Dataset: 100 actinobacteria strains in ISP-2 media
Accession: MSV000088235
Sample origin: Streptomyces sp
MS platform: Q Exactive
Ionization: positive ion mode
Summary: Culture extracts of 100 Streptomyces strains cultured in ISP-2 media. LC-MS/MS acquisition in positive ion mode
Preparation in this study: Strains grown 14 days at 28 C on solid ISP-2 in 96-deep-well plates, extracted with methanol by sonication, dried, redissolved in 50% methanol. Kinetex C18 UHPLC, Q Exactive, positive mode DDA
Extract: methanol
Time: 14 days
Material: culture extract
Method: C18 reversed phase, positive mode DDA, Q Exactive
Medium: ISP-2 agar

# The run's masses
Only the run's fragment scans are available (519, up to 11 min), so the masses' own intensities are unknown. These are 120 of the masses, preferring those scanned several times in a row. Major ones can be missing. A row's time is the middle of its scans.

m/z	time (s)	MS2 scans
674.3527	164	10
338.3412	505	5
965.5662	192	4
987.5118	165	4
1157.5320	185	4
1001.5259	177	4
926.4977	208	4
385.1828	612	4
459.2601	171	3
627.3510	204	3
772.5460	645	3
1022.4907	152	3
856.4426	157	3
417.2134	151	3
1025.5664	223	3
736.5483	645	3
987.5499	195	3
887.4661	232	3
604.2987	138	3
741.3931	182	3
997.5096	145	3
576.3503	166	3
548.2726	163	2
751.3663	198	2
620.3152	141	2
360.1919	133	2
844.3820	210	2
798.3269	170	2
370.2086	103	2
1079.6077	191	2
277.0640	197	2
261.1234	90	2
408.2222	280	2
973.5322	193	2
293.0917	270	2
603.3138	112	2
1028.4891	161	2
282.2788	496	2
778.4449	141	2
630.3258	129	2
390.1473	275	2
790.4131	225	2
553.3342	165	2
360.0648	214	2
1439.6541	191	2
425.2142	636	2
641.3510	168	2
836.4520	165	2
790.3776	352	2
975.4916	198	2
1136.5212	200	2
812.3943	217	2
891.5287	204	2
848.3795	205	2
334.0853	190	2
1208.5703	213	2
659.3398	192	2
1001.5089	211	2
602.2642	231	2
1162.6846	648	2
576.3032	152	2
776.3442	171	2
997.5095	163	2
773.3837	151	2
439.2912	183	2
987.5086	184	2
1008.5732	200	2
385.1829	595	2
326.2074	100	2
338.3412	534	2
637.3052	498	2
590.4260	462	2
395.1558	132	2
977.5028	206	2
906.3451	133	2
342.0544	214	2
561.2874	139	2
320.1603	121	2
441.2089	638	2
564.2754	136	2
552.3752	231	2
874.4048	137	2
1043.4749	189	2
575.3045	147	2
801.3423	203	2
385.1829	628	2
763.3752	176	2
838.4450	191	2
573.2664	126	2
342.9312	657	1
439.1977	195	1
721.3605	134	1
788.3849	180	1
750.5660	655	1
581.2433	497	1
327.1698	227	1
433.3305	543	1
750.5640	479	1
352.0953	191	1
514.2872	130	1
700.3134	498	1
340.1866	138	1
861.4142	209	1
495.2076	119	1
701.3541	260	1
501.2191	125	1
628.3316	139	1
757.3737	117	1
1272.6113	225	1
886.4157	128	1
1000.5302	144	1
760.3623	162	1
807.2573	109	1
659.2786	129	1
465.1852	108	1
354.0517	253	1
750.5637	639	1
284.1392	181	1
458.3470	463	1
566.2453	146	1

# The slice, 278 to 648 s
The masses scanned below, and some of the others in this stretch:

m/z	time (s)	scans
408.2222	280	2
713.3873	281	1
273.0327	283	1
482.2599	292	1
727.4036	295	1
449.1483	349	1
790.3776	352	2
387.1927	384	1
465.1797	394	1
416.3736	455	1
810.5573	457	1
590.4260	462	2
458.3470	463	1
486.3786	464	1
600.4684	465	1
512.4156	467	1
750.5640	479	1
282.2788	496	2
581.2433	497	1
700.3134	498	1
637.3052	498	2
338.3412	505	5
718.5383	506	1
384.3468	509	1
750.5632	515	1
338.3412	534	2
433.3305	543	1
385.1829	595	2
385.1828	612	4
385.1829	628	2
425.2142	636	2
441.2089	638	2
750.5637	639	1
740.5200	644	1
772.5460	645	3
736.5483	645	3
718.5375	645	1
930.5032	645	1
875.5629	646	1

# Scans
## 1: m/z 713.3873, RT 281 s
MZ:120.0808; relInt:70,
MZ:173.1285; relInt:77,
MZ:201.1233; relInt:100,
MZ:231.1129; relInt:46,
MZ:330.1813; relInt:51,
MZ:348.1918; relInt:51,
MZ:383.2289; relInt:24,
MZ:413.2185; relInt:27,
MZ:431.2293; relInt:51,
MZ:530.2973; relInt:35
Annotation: Best ion formula, uncertain: C36H53N6O9+. Confidence 0.81.
Peaks: 120.0808 = C8H10N+ | 173.1285 = C8H17N2O2+ | 201.1233 = C9H17N2O3+ | 231.1129 = C13H15N2O2+ | 330.1813 = C18H24N3O3+ | 348.1918 = C18H26N3O4+ | 530.2973 = C27H40N5O6+
Possible structures for C36H52N6O9 [M+H]+ (probability): CCC(C)C(NC(=O)C(CO)NC(=O)C(N)Cc1ccccc1)C(=O)NC(Cc1ccccc1)C(=O)NC(C(=O)NC(C(=O)O)C(C)C)C(C)O (in silico): 0.11 | CC(C)CC(NC(=O)C(N)Cc1ccccc1)C(=O)NC(CC(C)C)C(=O)NC(Cc1ccc(O)cc1)C(=O)NC(CO)C(=O)NC(C)C(=O)O: 0.04 | other: 0.85

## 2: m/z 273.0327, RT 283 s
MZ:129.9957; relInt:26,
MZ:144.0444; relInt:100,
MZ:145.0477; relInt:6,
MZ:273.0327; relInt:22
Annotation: Likely Indolokine A5, O=C(O)c1csc(C(=O)c2c[nH]c3ccccc23)n1 (C13H8N2O3S, [M+H]+). Confidence 0.74. Likely class: Indoles and derivatives.
Peaks: 129.9957 = C4H4NO2S+ | 144.0444 = C9H6NO+ | 273.0327 = C13H9N2O3S+ precursor
Possible structures for C13H8N2O3S [M+H]+ (probability): Indolokine A5, O=C(O)c1csc(C(=O)c2c[nH]c3ccccc23)n1: 0.74 | 1H-indole-3-carbonyl 1,3-thiazole-4-carboxylate, O=C(OC(=O)c1c[nH]c2ccccc12)c1cscn1: 0.03 | other: 0.23

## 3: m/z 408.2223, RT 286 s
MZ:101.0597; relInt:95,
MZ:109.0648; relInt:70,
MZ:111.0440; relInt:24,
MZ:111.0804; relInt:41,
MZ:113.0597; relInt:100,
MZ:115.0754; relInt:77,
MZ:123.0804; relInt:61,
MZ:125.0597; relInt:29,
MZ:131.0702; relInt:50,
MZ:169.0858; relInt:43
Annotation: C18H34NO9+; most likely C18H30O9 as [M+NH4]+. No structure assigned. Confidence 0.76.
Peaks: 101.0597 = C5H9O2+ | 109.0648 = C7H9O+ | 111.0440 = C6H7O2+ | 111.0804 = C7H11O+ | 113.0597 = C6H9O2+ | 115.0754 = C6H11O2+ | 123.0804 = C8H11O+ | 125.0597 = C7H9O2+ | 131.0702 = C6H11O3+ | 169.0858 = C9H13O3+

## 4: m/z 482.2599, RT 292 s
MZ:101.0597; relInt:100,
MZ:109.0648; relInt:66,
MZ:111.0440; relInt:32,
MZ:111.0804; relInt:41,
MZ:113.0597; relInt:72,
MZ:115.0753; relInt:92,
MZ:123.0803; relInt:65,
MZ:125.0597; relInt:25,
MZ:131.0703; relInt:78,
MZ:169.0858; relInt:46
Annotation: Tentative formulas, best first: C21H40NO11+, score 0.85. If C21H40NO11+: assigned ions: 169.0858 C9H13O3+, 131.0703 C6H11O3+, 125.0597 C7H9O2+, 123.0803 C8H11O+, 115.0753 C6H11O2+, 113.0597 C6H9O2+, 111.0804 C7H11O+, 111.0440 C6H7O2+, 109.0648 C7H9O+, 101.0597 C5H9O2+. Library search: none.

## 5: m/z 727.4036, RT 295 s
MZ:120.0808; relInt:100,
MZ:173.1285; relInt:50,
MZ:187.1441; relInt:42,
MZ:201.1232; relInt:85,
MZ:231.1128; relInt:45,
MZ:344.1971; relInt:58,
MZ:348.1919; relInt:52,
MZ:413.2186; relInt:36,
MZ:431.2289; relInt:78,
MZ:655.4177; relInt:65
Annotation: Best ion formula, uncertain: C37H55N6O9+. Confidence 0.75.
Peaks: 120.0808 = C8H10N+ | 173.1285 = C8H17N2O2+ | 187.1441 = C9H19N2O2+ | 201.1232 = C9H17N2O3+ | 231.1128 = C13H15N2O2+ | 344.1971 = C19H26N3O3+ | 348.1919 = C18H26N3O4+ | 655.4177 = C35H55N6O6+

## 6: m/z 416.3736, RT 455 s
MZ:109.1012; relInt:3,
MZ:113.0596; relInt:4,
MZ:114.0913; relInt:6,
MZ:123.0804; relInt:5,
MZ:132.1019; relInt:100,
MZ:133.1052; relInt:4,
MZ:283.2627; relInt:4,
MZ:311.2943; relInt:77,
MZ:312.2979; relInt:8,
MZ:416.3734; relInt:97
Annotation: [M+H]+ of C24H49NO4; a weak lead is CCCCCCCCCCCCCCCCCC(=O)OCCN(CCO)CCO or something close to it. Confidence 0.61. Likely class: Fatty Acyls.
Peaks: 114.0913 = C6H12NO+ | 123.0804 = C8H11O+ | 132.1019 = C6H14NO2+ | 311.2943 = C20H39O2+ | 416.3734 = C24H50NO4+ precursor

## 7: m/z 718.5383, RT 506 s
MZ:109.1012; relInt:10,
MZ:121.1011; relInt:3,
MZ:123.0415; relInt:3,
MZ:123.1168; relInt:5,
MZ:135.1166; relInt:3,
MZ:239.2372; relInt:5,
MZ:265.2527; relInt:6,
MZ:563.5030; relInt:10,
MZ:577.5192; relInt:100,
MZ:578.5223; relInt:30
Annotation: [M+H]+ of PE 34:1, C39H76NO8P (rule-based lipid annotation).
Peaks: 109.1012 = C8H13+ | 123.1168 = C9H15+ | 239.2372 = C16H31O+ | 265.2527 = C18H33O+ | 563.5030 = C36H67O4+ | 577.5192 = C37H69O4+

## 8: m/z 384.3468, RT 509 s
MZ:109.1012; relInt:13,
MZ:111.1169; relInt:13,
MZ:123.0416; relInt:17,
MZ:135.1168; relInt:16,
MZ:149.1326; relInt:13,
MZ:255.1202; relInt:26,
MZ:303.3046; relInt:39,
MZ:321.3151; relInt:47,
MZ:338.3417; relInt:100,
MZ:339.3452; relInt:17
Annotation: C23H46NO3+; most likely C23H45NO3 as [M+H]+. No structure assigned. Confidence 0.98.
Peaks: 109.1012 = C8H13+ | 111.1169 = C8H15+ | 135.1168 = C10H15+ | 149.1326 = C11H17+ | 303.3046 = C22H39+ | 321.3151 = C22H41O+ | 338.3417 = C22H44NO+

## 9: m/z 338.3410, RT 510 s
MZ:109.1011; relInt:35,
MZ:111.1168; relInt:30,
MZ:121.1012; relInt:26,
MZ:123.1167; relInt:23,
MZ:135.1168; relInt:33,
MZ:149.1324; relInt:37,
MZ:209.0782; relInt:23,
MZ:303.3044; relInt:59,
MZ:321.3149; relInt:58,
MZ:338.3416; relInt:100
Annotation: C22H43NO, [M+H]+: FA 22:1 amide or an isomer (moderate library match). (fatty acid amide).
Peaks: 109.1011 = C8H13+ | 111.1168 = C8H15+ | 121.1012 = C9H13+ | 123.1167 = C9H15+ | 135.1168 = C10H15+ | 149.1324 = C11H17+ | 303.3044 = C22H39+ | 321.3149 = C22H41O+ | 338.3416 = C22H44NO+ precursor

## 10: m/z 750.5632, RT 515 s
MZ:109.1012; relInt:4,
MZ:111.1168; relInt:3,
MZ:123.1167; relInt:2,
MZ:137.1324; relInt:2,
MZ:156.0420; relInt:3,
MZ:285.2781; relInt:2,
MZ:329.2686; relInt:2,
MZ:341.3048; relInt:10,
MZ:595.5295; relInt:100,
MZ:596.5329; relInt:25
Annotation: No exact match. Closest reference: PC 30:0 ([M+H]+ 706.5381), shifted by +44.0262 (+C2H4O). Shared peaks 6, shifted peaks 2. So [M+H]+ of C40H80NO9P. The formula is firmer than the structure.
Peaks: 109.1012 = C8H13+ | 111.1168 = C8H15+ | 123.1167 = C9H15+ | 137.1324 = C10H17+ | 156.0420 = C3H11NO4P+ | 595.5295 = C37H71O5+

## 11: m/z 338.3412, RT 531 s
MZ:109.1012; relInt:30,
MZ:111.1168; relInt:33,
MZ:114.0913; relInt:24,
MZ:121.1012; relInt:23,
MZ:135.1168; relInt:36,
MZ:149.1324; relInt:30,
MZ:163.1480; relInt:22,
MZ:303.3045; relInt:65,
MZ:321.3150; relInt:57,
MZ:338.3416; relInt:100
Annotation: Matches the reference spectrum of FA 22:1 amide: C22H43NO, ion [M+H]+. (fatty acid amide).
Peaks: 109.1012 = C8H13+ | 111.1168 = C8H15+ | 114.0913 = C6H12NO+ | 121.1012 = C9H13+ | 135.1168 = C10H15+ | 149.1324 = C11H17+ | 163.1480 = C12H19+ | 303.3045 = C22H39+ | 321.3150 = C22H41O+ | 338.3416 = C22H44NO+ precursor

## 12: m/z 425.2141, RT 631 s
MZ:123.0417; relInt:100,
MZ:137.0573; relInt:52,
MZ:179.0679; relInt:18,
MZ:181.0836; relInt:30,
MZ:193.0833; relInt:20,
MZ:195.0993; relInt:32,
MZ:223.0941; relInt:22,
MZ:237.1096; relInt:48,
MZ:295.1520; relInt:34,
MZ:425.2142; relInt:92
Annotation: C20H34NaO8+; most likely C20H34O8 as [M+Na]+. No structure assigned. Confidence 0.91.
Peaks: 123.0417 = C5H8NaO2+ | 137.0573 = C6H10NaO2+ | 179.0679 = C8H12NaO3+ | 181.0836 = C8H14NaO3+ | 193.0833 = C9H14NaO3+ | 195.0993 = C9H16NaO3+ | 223.0941 = C10H16NaO4+ | 237.1096 = C11H18NaO4+ | 295.1520 = C14H24NaO5+ | 425.2142 = C20H34NaO8+ precursor

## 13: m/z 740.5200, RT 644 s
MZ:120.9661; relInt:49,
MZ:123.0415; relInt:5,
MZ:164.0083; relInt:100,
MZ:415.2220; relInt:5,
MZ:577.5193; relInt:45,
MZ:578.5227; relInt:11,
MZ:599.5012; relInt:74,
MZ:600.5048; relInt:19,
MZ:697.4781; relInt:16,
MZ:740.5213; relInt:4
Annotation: C39H76NNaO8P+; most likely C39H76NO8P as [M+Na]+. No structure assigned. Confidence 0.92. Likely class: Glycerophospholipids.
Peaks: 123.0415 = C5H8NaO2+ | 164.0083 = C2H8NNaO4P+ | 415.2220 = C19H37NaO6P+ | 599.5012 = C37H68NaO4+ | 697.4781 = C37H71NaO8P+ | 740.5213 = C39H76NNaO8P+ precursor

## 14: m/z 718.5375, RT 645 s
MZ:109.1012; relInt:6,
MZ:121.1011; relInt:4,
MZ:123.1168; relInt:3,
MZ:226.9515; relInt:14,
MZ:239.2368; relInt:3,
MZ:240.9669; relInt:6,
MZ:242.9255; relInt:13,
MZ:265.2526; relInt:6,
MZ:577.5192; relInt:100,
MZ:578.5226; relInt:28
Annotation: Elutes with scan 13, and together they fit one molecule, C39H76NO8P, as [M+Na]+ there and [M+H]+ here. [M+H]+ of PE 34:1, C39H76NO8P (rule-based lipid annotation). Sum composition; the individual chains are not resolved.
Peaks: 109.1012 = C8H13+ | 265.2526 = C18H33O+ | 577.5192 = C37H69O4+

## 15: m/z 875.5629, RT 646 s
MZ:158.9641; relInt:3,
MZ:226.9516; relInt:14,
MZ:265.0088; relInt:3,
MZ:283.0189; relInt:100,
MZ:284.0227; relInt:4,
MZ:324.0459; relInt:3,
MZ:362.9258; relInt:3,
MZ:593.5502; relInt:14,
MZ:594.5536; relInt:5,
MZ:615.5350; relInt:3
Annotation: C44H85NaO13P+; most likely C44H85O13P as [M+Na]+. No structure assigned. Confidence 0.98. Likely class: Glycerophospholipids.
Peaks: 283.0189 = C6H13NaO9P+

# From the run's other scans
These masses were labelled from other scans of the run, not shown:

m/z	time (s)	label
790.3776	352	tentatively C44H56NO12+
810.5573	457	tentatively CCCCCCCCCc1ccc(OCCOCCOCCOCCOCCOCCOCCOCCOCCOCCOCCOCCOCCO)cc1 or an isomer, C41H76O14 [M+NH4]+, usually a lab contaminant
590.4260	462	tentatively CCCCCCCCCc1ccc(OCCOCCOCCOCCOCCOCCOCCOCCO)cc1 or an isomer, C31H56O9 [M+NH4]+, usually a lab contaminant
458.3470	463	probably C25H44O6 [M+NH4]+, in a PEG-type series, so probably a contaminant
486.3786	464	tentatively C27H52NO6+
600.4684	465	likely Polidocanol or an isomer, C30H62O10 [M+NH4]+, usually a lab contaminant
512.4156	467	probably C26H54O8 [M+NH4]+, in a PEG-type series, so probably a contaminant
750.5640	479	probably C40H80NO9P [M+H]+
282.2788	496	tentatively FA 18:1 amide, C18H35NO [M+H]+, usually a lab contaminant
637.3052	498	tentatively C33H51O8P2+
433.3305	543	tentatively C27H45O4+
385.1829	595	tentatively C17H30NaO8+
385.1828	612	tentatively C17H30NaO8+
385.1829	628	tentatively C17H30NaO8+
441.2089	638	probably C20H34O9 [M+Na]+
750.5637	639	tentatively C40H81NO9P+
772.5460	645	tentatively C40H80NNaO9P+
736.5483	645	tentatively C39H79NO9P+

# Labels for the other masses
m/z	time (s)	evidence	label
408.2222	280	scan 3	probably C18H30O9 [M+NH4]+
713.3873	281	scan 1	tentatively C36H53N6O9+
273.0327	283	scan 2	likely Indolokine A5, C13H8N2O3S [M+H]+
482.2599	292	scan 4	unassigned
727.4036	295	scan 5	tentatively C37H55N6O9+
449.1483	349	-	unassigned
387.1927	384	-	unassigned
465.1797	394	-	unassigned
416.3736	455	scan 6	tentatively CCCCCCCCCCCCCCCCCC(=O)OCCN(CCO)CCO or an isomer, C24H49NO4 [M+H]+, usually a lab contaminant
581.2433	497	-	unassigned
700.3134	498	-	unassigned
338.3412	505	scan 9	tentatively FA 22:1 amide or an isomer, C22H43NO [M+H]+, usually a lab contaminant
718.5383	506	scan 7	PE 34:1, C39H76NO8P [M+H]+
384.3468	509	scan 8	probably C23H45NO3 [M+H]+
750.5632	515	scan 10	probably C40H80NO9P [M+H]+
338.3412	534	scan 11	putatively FA 22:1 amide, C22H43NO [M+H]+, usually a lab contaminant
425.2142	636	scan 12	probably C20H34O8 [M+Na]+
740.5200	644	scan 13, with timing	probably [M+Na]+ of the molecule that gives 718.5375 (PE 34:1)
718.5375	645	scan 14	PE 34:1, C39H76NO8P [M+H]+
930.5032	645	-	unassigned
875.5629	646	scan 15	probably C44H85O13P [M+Na]+

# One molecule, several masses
- At 645 s, 2 masses probably come from one molecule, PE 34:1 (C39H76NO8P): 718.5375 [M+H]+ and 740.5200 [M+Na]+.